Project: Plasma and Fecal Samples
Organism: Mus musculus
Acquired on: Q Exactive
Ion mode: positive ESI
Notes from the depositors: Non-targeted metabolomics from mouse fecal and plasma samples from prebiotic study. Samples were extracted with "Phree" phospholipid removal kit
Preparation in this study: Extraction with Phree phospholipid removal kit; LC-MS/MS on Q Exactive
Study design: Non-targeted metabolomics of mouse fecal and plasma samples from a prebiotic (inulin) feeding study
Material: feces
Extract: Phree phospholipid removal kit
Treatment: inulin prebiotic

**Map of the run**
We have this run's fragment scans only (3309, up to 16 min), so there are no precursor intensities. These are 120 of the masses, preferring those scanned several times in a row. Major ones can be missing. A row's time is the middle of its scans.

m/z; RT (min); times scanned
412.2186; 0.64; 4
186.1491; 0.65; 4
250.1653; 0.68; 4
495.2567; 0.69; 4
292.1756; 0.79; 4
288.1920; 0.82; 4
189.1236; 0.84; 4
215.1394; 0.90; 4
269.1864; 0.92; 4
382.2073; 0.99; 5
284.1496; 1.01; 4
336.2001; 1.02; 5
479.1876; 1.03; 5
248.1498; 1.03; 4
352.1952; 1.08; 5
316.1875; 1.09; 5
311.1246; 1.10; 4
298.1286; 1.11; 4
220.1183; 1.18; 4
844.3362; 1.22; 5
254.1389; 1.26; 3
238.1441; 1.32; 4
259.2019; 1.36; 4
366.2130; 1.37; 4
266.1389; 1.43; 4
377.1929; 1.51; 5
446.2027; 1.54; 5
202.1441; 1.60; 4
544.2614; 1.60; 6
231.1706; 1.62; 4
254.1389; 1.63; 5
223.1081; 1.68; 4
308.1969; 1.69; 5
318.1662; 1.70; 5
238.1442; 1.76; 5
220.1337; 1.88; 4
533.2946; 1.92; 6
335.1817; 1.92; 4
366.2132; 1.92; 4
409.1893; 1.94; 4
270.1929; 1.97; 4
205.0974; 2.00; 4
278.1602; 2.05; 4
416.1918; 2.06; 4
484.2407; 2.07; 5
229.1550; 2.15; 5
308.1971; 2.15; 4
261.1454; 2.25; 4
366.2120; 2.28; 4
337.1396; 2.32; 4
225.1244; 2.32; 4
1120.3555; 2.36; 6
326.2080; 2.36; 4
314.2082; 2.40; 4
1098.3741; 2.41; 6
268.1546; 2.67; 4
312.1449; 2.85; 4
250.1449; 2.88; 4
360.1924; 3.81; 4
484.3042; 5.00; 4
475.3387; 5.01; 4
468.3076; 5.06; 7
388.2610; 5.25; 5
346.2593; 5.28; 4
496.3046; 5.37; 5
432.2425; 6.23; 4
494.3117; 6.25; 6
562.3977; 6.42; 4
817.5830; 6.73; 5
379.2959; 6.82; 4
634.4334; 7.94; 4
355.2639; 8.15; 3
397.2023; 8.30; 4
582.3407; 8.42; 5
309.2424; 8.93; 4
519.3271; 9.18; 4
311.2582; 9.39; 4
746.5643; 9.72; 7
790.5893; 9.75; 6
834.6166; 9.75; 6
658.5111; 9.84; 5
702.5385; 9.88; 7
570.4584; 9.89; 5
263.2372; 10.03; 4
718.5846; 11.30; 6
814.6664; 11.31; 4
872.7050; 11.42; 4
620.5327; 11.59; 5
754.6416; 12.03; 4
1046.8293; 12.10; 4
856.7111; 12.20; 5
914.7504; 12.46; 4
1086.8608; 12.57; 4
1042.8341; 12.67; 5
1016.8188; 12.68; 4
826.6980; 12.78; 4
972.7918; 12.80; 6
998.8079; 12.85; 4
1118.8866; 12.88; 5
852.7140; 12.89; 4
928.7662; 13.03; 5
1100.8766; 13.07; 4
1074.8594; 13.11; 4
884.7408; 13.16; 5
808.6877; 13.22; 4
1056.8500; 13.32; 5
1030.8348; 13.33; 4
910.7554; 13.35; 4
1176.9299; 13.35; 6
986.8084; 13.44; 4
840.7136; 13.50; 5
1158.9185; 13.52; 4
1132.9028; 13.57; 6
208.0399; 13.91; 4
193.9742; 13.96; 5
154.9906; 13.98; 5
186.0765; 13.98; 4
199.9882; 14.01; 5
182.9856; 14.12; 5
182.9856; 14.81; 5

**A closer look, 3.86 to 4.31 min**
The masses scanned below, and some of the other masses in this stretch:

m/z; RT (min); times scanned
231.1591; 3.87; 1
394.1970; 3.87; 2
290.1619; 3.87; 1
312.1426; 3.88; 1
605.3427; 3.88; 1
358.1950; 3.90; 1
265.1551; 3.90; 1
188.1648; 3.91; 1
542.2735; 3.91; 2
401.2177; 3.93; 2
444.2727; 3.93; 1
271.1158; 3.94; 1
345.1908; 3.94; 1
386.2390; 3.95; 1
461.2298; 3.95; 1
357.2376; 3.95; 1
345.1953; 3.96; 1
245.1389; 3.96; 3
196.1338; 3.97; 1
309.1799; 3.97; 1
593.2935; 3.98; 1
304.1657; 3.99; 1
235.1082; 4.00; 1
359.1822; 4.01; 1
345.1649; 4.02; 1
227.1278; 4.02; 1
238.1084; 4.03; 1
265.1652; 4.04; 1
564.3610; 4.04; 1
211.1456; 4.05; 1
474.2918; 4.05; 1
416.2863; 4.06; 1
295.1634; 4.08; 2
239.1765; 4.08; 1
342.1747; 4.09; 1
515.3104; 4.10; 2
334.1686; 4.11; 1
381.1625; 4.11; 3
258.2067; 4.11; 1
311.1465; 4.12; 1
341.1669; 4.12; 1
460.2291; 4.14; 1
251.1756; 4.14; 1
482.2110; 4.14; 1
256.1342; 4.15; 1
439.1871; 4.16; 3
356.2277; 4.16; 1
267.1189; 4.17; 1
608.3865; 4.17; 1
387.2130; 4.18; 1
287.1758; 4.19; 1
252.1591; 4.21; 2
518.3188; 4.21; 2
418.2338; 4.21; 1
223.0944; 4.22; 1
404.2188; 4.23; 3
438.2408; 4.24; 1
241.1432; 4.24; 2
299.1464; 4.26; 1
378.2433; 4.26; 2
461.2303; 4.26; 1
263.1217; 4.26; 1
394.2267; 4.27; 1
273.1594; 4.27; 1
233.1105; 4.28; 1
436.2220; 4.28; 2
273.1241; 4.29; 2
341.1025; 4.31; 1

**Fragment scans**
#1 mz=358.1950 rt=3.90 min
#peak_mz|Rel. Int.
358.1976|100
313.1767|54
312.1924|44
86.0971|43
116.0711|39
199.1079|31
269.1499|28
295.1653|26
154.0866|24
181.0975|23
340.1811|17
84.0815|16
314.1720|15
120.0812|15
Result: By mass alone: 154.0866 C8H12NO2+, 120.0812 C8H10N+, 116.0711 C5H10NO2+, 86.0971 C5H12N+, 84.0815 C5H10N+. No confident formula. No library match.

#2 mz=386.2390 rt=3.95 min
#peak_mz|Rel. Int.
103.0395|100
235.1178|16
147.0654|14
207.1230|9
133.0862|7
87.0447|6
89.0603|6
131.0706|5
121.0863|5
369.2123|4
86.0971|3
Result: Likely formula C16H32O9 ([M+NH4]+, ion C16H36NO9+).
Fragment ions: m/z 369.2123 C16H33O9+ loss of NH3 | m/z 207.1230 C9H19O5+ | m/z 147.0654 C6H11O4+ | m/z 133.0862 C6H13O3+ | m/z 131.0706 C6H11O3+ | m/z 121.0863 C5H13O3+ | m/z 103.0395 C4H7O3+ | m/z 89.0603 C4H9O2+ | m/z 87.0447 C4H7O2+

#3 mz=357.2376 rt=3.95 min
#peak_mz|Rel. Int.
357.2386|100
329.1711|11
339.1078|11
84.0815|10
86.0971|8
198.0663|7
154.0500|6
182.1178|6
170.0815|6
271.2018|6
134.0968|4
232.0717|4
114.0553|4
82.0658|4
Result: Tentative composition C18H33N2O5+. This scan alone may not settle the call.
Fragment ions: m/z 357.2386 precursor | m/z 271.2018 C14H27N2O3+ loss of C4H6O2 | m/z 182.1178 C10H16NO2+ | m/z 170.0815 C8H12NO3+ | m/z 154.0500 C7H8NO3+ | m/z 134.0968 C9H12N+ | m/z 114.0553 C5H8NO2+ | m/z 86.0971 C5H12N+ | m/z 84.0815 C5H10N+ | m/z 82.0658 C5H8N+

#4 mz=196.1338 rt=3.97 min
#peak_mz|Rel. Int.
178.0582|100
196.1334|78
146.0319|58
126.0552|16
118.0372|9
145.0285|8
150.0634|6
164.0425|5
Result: Tentative composition C11H18NO2+. This scan alone may not settle the call. Some main peaks are unassigned, so the spectrum may be mixed.

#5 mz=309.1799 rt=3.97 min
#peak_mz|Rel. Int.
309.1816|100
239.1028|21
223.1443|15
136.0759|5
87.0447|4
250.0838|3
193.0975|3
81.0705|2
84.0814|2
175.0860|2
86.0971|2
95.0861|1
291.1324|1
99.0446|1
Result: Tentative composition C16H25N2O4+. This scan alone may not settle the call.
Fragment ions: m/z 309.1816 precursor | m/z 239.1028 C11H15N2O4+ loss of C5H10 | m/z 223.1443 C12H19N2O2+ loss of C4H6O2 | m/z 193.0975 C10H13N2O2+ | m/z 175.0860 C10H11N2O+ | m/z 136.0759 C8H10NO+ | m/z 99.0446 C5H7O2+ | m/z 95.0861 C7H11+ | m/z 87.0447 C4H7O2+ | m/z 86.0971 C5H12N+ | m/z 84.0814 C5H10N+ | m/z 81.0705 C6H9+
Structure candidates for C16H24N2O4 [M+H]+, most likely first: COC(=O)C(CC(C)C)NC(=O)C(N)Cc1ccc(O)cc1 (in silico), p=0.12 | not listed, p=0.88

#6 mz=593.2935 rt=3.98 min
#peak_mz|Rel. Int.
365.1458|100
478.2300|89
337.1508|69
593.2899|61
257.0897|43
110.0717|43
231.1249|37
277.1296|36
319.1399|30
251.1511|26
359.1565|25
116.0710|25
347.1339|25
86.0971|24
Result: By mass alone: 116.0710 C5H10NO2+, 110.0717 C5H8N3+, 86.0971 C5H12N+. Formula candidates: C27H41N6O9+ 0.18. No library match.

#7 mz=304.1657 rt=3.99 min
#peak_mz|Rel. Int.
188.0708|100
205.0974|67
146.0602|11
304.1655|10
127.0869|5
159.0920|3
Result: Likely Val-trp, CC(C)C(N)C(=O)NC(Cc1c[nH]c2ccccc12)C(=O)O or a close isomer (C16H21N3O3, [M+H]+).
Fragment ions: m/z 304.1655 precursor | m/z 205.0974 C11H13N2O2+ loss of C5H9NO | m/z 188.0708 C11H10NO2+ | m/z 146.0602 C9H8NO+ | m/z 127.0869 C6H11N2O+
Structure candidates for C16H21N3O3 [M+H]+, most likely first: Val-trp, CC(C)C(N)C(=O)NC(Cc1c[nH]c2ccccc12)C(=O)O, p=0.42 | 2-(2-aminopentanoylamino)-3-(1H-indol-3-yl)propanoic acid, CCCC(N)C(=O)NC(Cc1c[nH]c2ccccc12)C(=O)O, p=0.05 | NCCCCC(=O)NC(Cc1c[nH]c2ccccc12)C(=O)O (in silico), p=0.03 | not listed, p=0.50

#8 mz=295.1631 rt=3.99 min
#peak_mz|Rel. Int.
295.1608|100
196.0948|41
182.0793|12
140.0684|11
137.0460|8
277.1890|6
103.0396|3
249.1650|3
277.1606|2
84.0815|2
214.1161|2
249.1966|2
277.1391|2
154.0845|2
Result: By mass alone: 103.0396 C4H7O3+, 84.0815 C5H10N+. No confident formula. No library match.

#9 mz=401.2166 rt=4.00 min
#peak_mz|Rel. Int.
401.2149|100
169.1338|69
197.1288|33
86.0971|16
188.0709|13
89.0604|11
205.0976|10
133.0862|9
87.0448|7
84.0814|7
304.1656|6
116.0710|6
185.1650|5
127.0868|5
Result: By mass alone: 169.1338 C9H17N2O+, 133.0862 C6H13O3+, 127.0868 C6H11N2O+, 116.0710 C5H10NO2+, 89.0604 C4H9O2+, 87.0448 C4H7O2+, 86.0971 C5H12N+, 84.0814 C5H10N+. No confident formula. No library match. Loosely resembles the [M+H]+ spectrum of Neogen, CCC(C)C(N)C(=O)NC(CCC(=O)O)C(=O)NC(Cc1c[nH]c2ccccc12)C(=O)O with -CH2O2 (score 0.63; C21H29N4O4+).

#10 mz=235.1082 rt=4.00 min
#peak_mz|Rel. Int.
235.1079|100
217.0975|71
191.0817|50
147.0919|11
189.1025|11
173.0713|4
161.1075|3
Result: Tentatively 4-(2-hydroxyethyl)-6,7-dimethyl-1H-quinoxaline-2,3-dione, Cc1cc2[nH]c(=O)c(=O)n(CCO)c2cc1C (C12H14N2O3, [M+H]+).
Fragment ions: m/z 235.1079 precursor | m/z 217.0975 C12H13N2O2+ loss of H2O | m/z 191.0817 C10H11N2O2+ loss of C2H4O | m/z 189.1025 C11H13N2O+ loss of CH2O2 | m/z 173.0713 C10H9N2O+ loss of C2H6O2 | m/z 161.1075 C10H13N2+ loss of C2H2O3 | m/z 147.0919 C9H11N2+ loss of C3H4O3
Structure candidates for C12H14N2O3 [M+H]+, most likely first: 4-(2-hydroxyethyl)-6,7-dimethyl-1H-quinoxaline-2,3-dione, Cc1cc2[nH]c(=O)c(=O)n(CCO)c2cc1C, p=0.56 | not listed, p=0.44

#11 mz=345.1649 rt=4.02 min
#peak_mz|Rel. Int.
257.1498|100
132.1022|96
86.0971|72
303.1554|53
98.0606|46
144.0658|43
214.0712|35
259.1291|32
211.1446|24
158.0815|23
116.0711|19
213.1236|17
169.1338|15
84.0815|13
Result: Tentative composition C15H25N2O7+.
Fragment ions: m/z 303.1554 C13H23N2O6+ loss of C2H2O | m/z 259.1291 C11H19N2O5+ loss of C4H6O2 | m/z 257.1498 C12H21N2O4+ loss of C3H4O3 | m/z 214.0712 C9H12NO5+ | m/z 213.1236 C10H17N2O3+ | m/z 211.1446 C11H19N2O2+ | m/z 169.1338 C9H17N2O+ | m/z 158.0815 C7H12NO3+ | m/z 144.0658 C6H10NO3+ | m/z 132.1022 C6H14NO2+ | m/z 116.0711 C5H10NO2+ | m/z 98.0606 C5H8NO+ | m/z 86.0971 C5H12N+ | m/z 84.0815 C5H10N+

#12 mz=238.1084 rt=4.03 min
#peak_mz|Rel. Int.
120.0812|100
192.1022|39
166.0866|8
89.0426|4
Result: Tentatively N-lactoyl-phenylalanine, CC(O)C(=O)NC(Cc1ccccc1)C(=O)O (C12H15NO4, [M+H]+).
Fragment ions: m/z 192.1022 C11H14NO2+ loss of CH2O2 | m/z 166.0866 C9H12NO2+ loss of C3H4O2 | m/z 120.0812 C8H10N+
Structure candidates for C12H15NO4 [M+H]+, most likely first: N-lactoyl-phenylalanine, CC(O)C(=O)NC(Cc1ccccc1)C(=O)O, p=0.59 | 3-hydroxypropionyl phenylalanine, O=C(CCO)NC(Cc1ccccc1)C(=O)O, p=0.07 | not listed, p=0.34

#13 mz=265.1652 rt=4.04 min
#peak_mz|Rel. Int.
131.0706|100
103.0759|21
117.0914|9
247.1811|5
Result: Likely formula C12H24O6 ([M+H]+, ion C12H25O6+).
Fragment ions: m/z 131.0706 C6H11O3+ | m/z 117.0914 C6H13O2+ | m/z 103.0759 C5H11O2+
Structure candidates for C12H24O6 [M+H]+, most likely first: CC(O)COC(C)COC(C)COC(C)C(=O)O (in silico), p=0.15 | 2-[2-(2-hydroxypropoxy)propoxy]propyl 2-hydroxypropanoate, CC(O)COC(C)COC(C)COC(=O)C(C)O, p=0.05 | 18-Crown-6, C1COCCOCCOCCOCCOCCO1, p=0.03 | not listed, p=0.77

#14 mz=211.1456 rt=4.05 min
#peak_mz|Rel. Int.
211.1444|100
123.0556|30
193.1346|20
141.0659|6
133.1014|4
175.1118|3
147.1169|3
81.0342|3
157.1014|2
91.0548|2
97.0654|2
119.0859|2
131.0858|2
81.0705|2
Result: Likely formula C11H18N2O2 ([M+H]+, ion C11H19N2O2+).
Fragment ions: m/z 211.1444 precursor | m/z 193.1346 C11H17N2O+ loss of H2O | m/z 141.0659 C6H9N2O2+ loss of C5H10 | m/z 133.1014 C10H13+ loss of CH6N2O2 | m/z 131.0858 C10H11+ | m/z 123.0556 C6H7N2O+ loss of C5H12O | m/z 119.0859 C9H11+ loss of C2H8N2O2 | m/z 97.0654 C6H9O+ | m/z 91.0548 C7H7+ | m/z 81.0705 C6H9+ | m/z 81.0342 C5H5O+

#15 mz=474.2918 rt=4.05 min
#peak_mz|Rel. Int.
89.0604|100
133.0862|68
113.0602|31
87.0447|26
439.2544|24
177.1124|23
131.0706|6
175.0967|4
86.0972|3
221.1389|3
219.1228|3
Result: Likely formula C20H40O11 ([M+NH4]+, ion C20H44NO11+).
Fragment ions: m/z 439.2544 C20H39O10+ loss of H2O + NH3 | m/z 177.1124 C8H17O4+ | m/z 175.0967 C8H15O4+ | m/z 133.0862 C6H13O3+ | m/z 131.0706 C6H11O3+ | m/z 113.0602 C6H9O2+ | m/z 89.0604 C4H9O2+ | m/z 87.0447 C4H7O2+
Structure candidates for C20H40O11 [M+NH4]+, most likely first: O=C(O)CCCOCCOCCOCCOCCOCCOCCOCCOCCO (in silico), p=0.07 | COC(=O)CCOCCOCCOCCOCCOCCOCCOCCOCCO, p=0.06 | not listed, p=0.87

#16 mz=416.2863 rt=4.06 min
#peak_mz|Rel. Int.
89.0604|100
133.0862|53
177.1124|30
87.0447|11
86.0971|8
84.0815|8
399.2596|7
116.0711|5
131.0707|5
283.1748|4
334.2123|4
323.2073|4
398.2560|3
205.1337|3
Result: Likely formula C18H38O9 ([M+NH4]+, ion C18H42NO9+). Likely class: Organooxygen compounds.
Fragment ions: m/z 399.2596 C18H39O9+ loss of NH3 | m/z 283.1748 C12H27O7+ | m/z 177.1124 C8H17O4+ | m/z 133.0862 C6H13O3+ | m/z 131.0707 C6H11O3+ | m/z 89.0604 C4H9O2+ | m/z 87.0447 C4H7O2+
Structure candidates for C18H38O9 [M+NH4]+, most likely first: 3,6,9,12,15,18,21,24-octaoxahexacosan-1-ol, CCOCCOCCOCCOCCOCCOCCOCCOCCO, p=0.23 | not listed, p=0.77

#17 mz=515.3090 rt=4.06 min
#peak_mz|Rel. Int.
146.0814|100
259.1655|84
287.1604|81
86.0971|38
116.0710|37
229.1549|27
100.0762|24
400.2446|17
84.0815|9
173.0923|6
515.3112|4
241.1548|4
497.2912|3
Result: By mass alone: 173.0923 C7H13N2O3+, 146.0814 C6H12NO3+, 116.0710 C5H10NO2+, 100.0762 C5H10NO+, 86.0971 C5H12N+, 84.0815 C5H10N+. No confident formula. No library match.

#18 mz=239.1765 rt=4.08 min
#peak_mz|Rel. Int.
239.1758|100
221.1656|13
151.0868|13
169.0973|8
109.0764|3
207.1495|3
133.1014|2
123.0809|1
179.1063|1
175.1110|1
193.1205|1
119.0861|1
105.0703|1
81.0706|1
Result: Tentative composition C13H23N2O2+. The call may need more than this one scan.
Fragment ions: m/z 239.1758 precursor | m/z 221.1656 C13H21N2O+ loss of H2O | m/z 207.1495 C12H19N2O+ loss of CH4O | m/z 179.1063 C11H15O2+ loss of C2H8N2 | m/z 169.0973 C8H13N2O2+ loss of C5H10 | m/z 151.0868 C8H11N2O+ loss of C5H12O | m/z 133.1014 C10H13+ | m/z 123.0809 C8H11O+ | m/z 119.0861 C9H11+ | m/z 109.0764 C6H9N2+ | m/z 105.0703 C8H9+ | m/z 81.0706 C6H9+

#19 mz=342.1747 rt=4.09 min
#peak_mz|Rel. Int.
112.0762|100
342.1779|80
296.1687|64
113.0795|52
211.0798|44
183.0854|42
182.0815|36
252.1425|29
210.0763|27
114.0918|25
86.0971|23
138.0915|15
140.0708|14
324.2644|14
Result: Losses from the precursor: CH2O2 to 296.1687. By mass alone: 140.0708 C7H10NO2+, 138.0915 C8H12NO+, 114.0918 C6H12NO+, 112.0762 C6H10NO+, 86.0971 C5H12N+. No confident formula. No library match.

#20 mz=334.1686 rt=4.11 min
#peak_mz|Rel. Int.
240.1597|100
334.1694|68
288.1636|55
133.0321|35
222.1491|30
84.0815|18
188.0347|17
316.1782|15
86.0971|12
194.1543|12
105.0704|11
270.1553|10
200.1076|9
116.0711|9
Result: Tentative composition C15H28NO5S+.
Fragment ions: m/z 334.1694 precursor | m/z 288.1636 C14H26NO3S+ loss of CH2O2 | m/z 240.1597 C13H22NO3+ loss of C2H6O2S | m/z 222.1491 C13H20NO2+ | m/z 200.1076 C13H14NO+ | m/z 194.1543 C12H20NO+ | m/z 133.0321 C5H9O2S+ | m/z 116.0711 C5H10NO2+ | m/z 105.0704 C8H9+ | m/z 86.0971 C5H12N+ | m/z 84.0815 C5H10N+

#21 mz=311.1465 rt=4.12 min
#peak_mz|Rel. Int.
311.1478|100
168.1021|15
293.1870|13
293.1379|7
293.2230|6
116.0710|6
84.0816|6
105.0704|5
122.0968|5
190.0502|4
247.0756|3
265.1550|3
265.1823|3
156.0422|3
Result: By mass alone: 122.0968 C8H12N+, 116.0710 C5H10NO2+, 105.0704 C8H9+, 84.0816 C5H10N+. No confident formula. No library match.

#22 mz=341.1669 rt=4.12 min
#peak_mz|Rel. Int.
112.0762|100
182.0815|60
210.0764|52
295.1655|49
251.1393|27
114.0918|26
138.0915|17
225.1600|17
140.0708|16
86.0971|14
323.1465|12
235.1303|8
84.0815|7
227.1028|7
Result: By mass alone: 140.0708 C7H10NO2+, 138.0915 C8H12NO+, 114.0918 C6H12NO+, 112.0762 C6H10NO+, 86.0971 C5H12N+, 84.0815 C5H10N+. No confident formula. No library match.

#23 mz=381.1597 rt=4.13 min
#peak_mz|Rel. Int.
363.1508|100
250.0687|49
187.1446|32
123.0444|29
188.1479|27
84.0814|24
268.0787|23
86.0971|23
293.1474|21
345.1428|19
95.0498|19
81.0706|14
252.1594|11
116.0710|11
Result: Losses from the precursor: H2O to 363.1508. By mass alone: 123.0444 C7H7O2+, 116.0710 C5H10NO2+, 95.0498 C6H7O+, 86.0971 C5H12N+, 84.0814 C5H10N+, 81.0706 C6H9+. Formula candidates: C17H25N4O4S+ 0.16. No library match.

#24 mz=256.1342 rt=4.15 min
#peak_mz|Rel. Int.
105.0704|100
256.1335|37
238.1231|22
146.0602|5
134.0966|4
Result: Likely formula C16H17NO2 ([M+H]+, ion C16H18NO2+).
Fragment ions: m/z 256.1335 precursor | m/z 238.1231 C16H16NO+ loss of H2O | m/z 146.0602 C9H8NO+ | m/z 134.0966 C9H12N+ | m/z 105.0704 C8H9+
Structure candidates for C16H17NO2 [M+H]+, most likely first: O=C(CNCCc1ccccc1)c1ccc(O)cc1 (in silico), p=0.09 | 1-(3-hydroxyphenyl)-2-(2-phenylethylamino)ethanone, O=C(CNCCc1ccccc1)c1cccc(O)c1, p=0.05 | not listed, p=0.86

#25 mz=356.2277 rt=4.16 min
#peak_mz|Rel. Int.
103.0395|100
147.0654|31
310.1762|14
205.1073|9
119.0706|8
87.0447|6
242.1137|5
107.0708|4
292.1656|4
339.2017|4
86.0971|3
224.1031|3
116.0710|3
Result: Likely formula C15H30O8 ([M+NH4]+, ion C15H34NO8+).
Fragment ions: m/z 147.0654 C6H11O4+ | m/z 119.0706 C5H11O3+ | m/z 103.0395 C4H7O3+ | m/z 87.0447 C4H7O2+

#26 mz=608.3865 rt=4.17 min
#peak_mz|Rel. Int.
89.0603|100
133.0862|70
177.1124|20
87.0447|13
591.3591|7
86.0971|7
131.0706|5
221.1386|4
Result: Ion formula C26H58NO14+; adduct and structure open.
Fragment ions: m/z 591.3591 C26H55O14+ loss of NH3 | m/z 221.1386 C10H21O5+ | m/z 177.1124 C8H17O4+ | m/z 133.0862 C6H13O3+ | m/z 131.0706 C6H11O3+ | m/z 89.0603 C4H9O2+ | m/z 87.0447 C4H7O2+

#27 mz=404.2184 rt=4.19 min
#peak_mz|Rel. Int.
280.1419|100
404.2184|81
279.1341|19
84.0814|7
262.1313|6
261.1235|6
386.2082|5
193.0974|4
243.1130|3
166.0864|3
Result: Best formula C21H29N3O5 as [M+H]+; not identified further.
Fragment ions: m/z 404.2184 precursor | m/z 386.2082 C21H28N3O4+ loss of H2O | m/z 280.1419 C14H20N2O4+• | m/z 279.1341 C14H19N2O4+ | m/z 261.1235 C14H17N2O3+ | m/z 193.0974 C10H13N2O2+ | m/z 84.0814 C5H10N+

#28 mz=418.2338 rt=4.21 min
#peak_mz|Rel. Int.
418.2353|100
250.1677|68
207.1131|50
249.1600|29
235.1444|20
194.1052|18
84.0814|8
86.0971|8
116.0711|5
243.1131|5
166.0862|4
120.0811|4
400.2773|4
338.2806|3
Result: Formula candidates: C22H32N3O5+ 0.52. Top candidate: [M+H]+ of C22H31N3O5. Under C22H32N3O5+: assigned ions: 249.1600 C14H21N2O2+, 243.1131 C14H15N2O2+, 235.1444 C13H19N2O2+, 207.1131 C11H15N2O2+, 166.0862 C9H12NO2+, 120.0811 C8H10N+, 116.0711 C5H10NO2+, 86.0971 C5H12N+, 84.0814 C5H10N+. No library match.

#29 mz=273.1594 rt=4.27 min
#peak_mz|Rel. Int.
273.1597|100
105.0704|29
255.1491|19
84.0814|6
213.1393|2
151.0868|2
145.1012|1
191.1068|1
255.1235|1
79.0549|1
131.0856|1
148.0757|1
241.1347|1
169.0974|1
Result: Likely formula C16H20N2O2 ([M+H]+, ion C16H21N2O2+).
Fragment ions: m/z 273.1597 precursor | m/z 255.1491 C16H19N2O+ loss of H2O | m/z 213.1393 C14H17N2+ loss of C2H4O2 | m/z 191.1068 C12H15O2+ loss of C4H6N2 | m/z 151.0868 C8H11N2O+ | m/z 148.0757 C9H10NO+ | m/z 145.1012 C11H13+ | m/z 131.0856 C10H11+ | m/z 105.0704 C8H9+ | m/z 84.0814 C5H10N+ | m/z 79.0549 C6H7+

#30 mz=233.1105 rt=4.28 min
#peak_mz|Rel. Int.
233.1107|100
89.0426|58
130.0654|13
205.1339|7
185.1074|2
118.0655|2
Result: Tentative composition C13H17N2S+.
Fragment ions: m/z 233.1107 precursor | m/z 185.1074 C12H13N2+ loss of CH4S | m/z 130.0654 C9H8N+ | m/z 118.0655 C8H8N+ | m/z 89.0426 C4H9S+
Structure candidates for C13H18N2OS [M+H-H2O]+, most likely first: 3-(4-aminophenyl)-N-(3-methylsulfanylpropyl)prop-2-enamide, CSCCCNC(=O)C=Cc1ccc(N)cc1, p=0.15 | CSCCCNC(=O)C1Cc2ccccc2N1, p=0.08 | not listed, p=0.77

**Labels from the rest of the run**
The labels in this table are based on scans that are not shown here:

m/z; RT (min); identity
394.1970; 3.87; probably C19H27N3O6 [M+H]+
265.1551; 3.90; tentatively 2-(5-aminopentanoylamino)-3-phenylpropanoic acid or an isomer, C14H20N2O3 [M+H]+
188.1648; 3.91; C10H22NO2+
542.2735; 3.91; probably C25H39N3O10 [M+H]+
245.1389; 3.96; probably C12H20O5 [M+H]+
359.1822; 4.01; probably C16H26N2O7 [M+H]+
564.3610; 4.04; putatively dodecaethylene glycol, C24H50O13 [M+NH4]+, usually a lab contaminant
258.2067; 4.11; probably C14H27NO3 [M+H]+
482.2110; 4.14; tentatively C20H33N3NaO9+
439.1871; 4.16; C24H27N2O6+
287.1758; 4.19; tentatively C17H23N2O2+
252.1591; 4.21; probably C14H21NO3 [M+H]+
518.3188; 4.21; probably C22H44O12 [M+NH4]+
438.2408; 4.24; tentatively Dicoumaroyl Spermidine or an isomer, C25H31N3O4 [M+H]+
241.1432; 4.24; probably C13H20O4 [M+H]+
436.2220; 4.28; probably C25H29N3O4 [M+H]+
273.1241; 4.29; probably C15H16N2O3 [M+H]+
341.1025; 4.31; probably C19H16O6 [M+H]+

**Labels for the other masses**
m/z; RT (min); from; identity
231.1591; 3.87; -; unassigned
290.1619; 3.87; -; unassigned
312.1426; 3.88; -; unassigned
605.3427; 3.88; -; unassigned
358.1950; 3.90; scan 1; unassigned
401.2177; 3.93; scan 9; unassigned
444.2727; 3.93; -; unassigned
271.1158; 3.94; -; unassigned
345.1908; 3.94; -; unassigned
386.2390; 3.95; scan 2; probably C16H32O9 [M+NH4]+
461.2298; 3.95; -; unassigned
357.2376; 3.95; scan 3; tentatively C18H33N2O5+
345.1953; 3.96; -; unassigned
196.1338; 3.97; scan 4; tentatively C11H18NO2+ (the spectrum may be mixed)
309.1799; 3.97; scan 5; tentatively C16H25N2O4+
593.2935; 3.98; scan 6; unassigned
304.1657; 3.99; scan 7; likely Val-trp or an isomer, C16H21N3O3 [M+H]+
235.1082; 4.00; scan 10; tentatively 4-(2-hydroxyethyl)-6,7-dimethyl-1H-quinoxaline-2,3-dione, C12H14N2O3 [M+H]+
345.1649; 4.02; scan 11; tentatively C15H25N2O7+
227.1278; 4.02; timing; probably [M+H-H2O]+ of the molecule that gives 245.1389 (C12H20O5)
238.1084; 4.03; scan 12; tentatively N-lactoyl-phenylalanine, C12H15NO4 [M+H]+
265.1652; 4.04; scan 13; probably C12H24O6 [M+H]+
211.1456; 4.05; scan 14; probably C11H18N2O2 [M+H]+
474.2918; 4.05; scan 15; probably C20H40O11 [M+NH4]+
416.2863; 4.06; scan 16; probably C18H38O9 [M+NH4]+
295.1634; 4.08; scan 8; unassigned
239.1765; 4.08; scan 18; tentatively C13H23N2O2+
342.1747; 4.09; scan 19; unassigned
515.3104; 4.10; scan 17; unassigned
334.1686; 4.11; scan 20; tentatively C15H28NO5S+
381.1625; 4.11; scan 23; unassigned
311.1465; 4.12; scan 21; unassigned
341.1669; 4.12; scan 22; unassigned
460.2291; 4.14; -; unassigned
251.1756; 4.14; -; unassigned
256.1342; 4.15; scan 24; probably C16H17NO2 [M+H]+
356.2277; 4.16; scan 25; probably C15H30O8 [M+NH4]+
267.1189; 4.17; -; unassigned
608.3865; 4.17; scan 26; C26H58NO14+
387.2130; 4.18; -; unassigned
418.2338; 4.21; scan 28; unassigned
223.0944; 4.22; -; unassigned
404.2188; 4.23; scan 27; probably C21H29N3O5 [M+H]+
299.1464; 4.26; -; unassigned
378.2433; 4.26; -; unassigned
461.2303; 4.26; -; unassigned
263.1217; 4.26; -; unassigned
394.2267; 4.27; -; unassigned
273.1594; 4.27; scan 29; probably C16H20N2O2 [M+H]+
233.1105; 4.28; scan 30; tentatively C13H17N2S+

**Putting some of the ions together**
- At 3.96 min, 2 masses probably come from one molecule, C12H20O5: 245.1389 [M+H]+ and 227.1278 [M+H-H2O]+.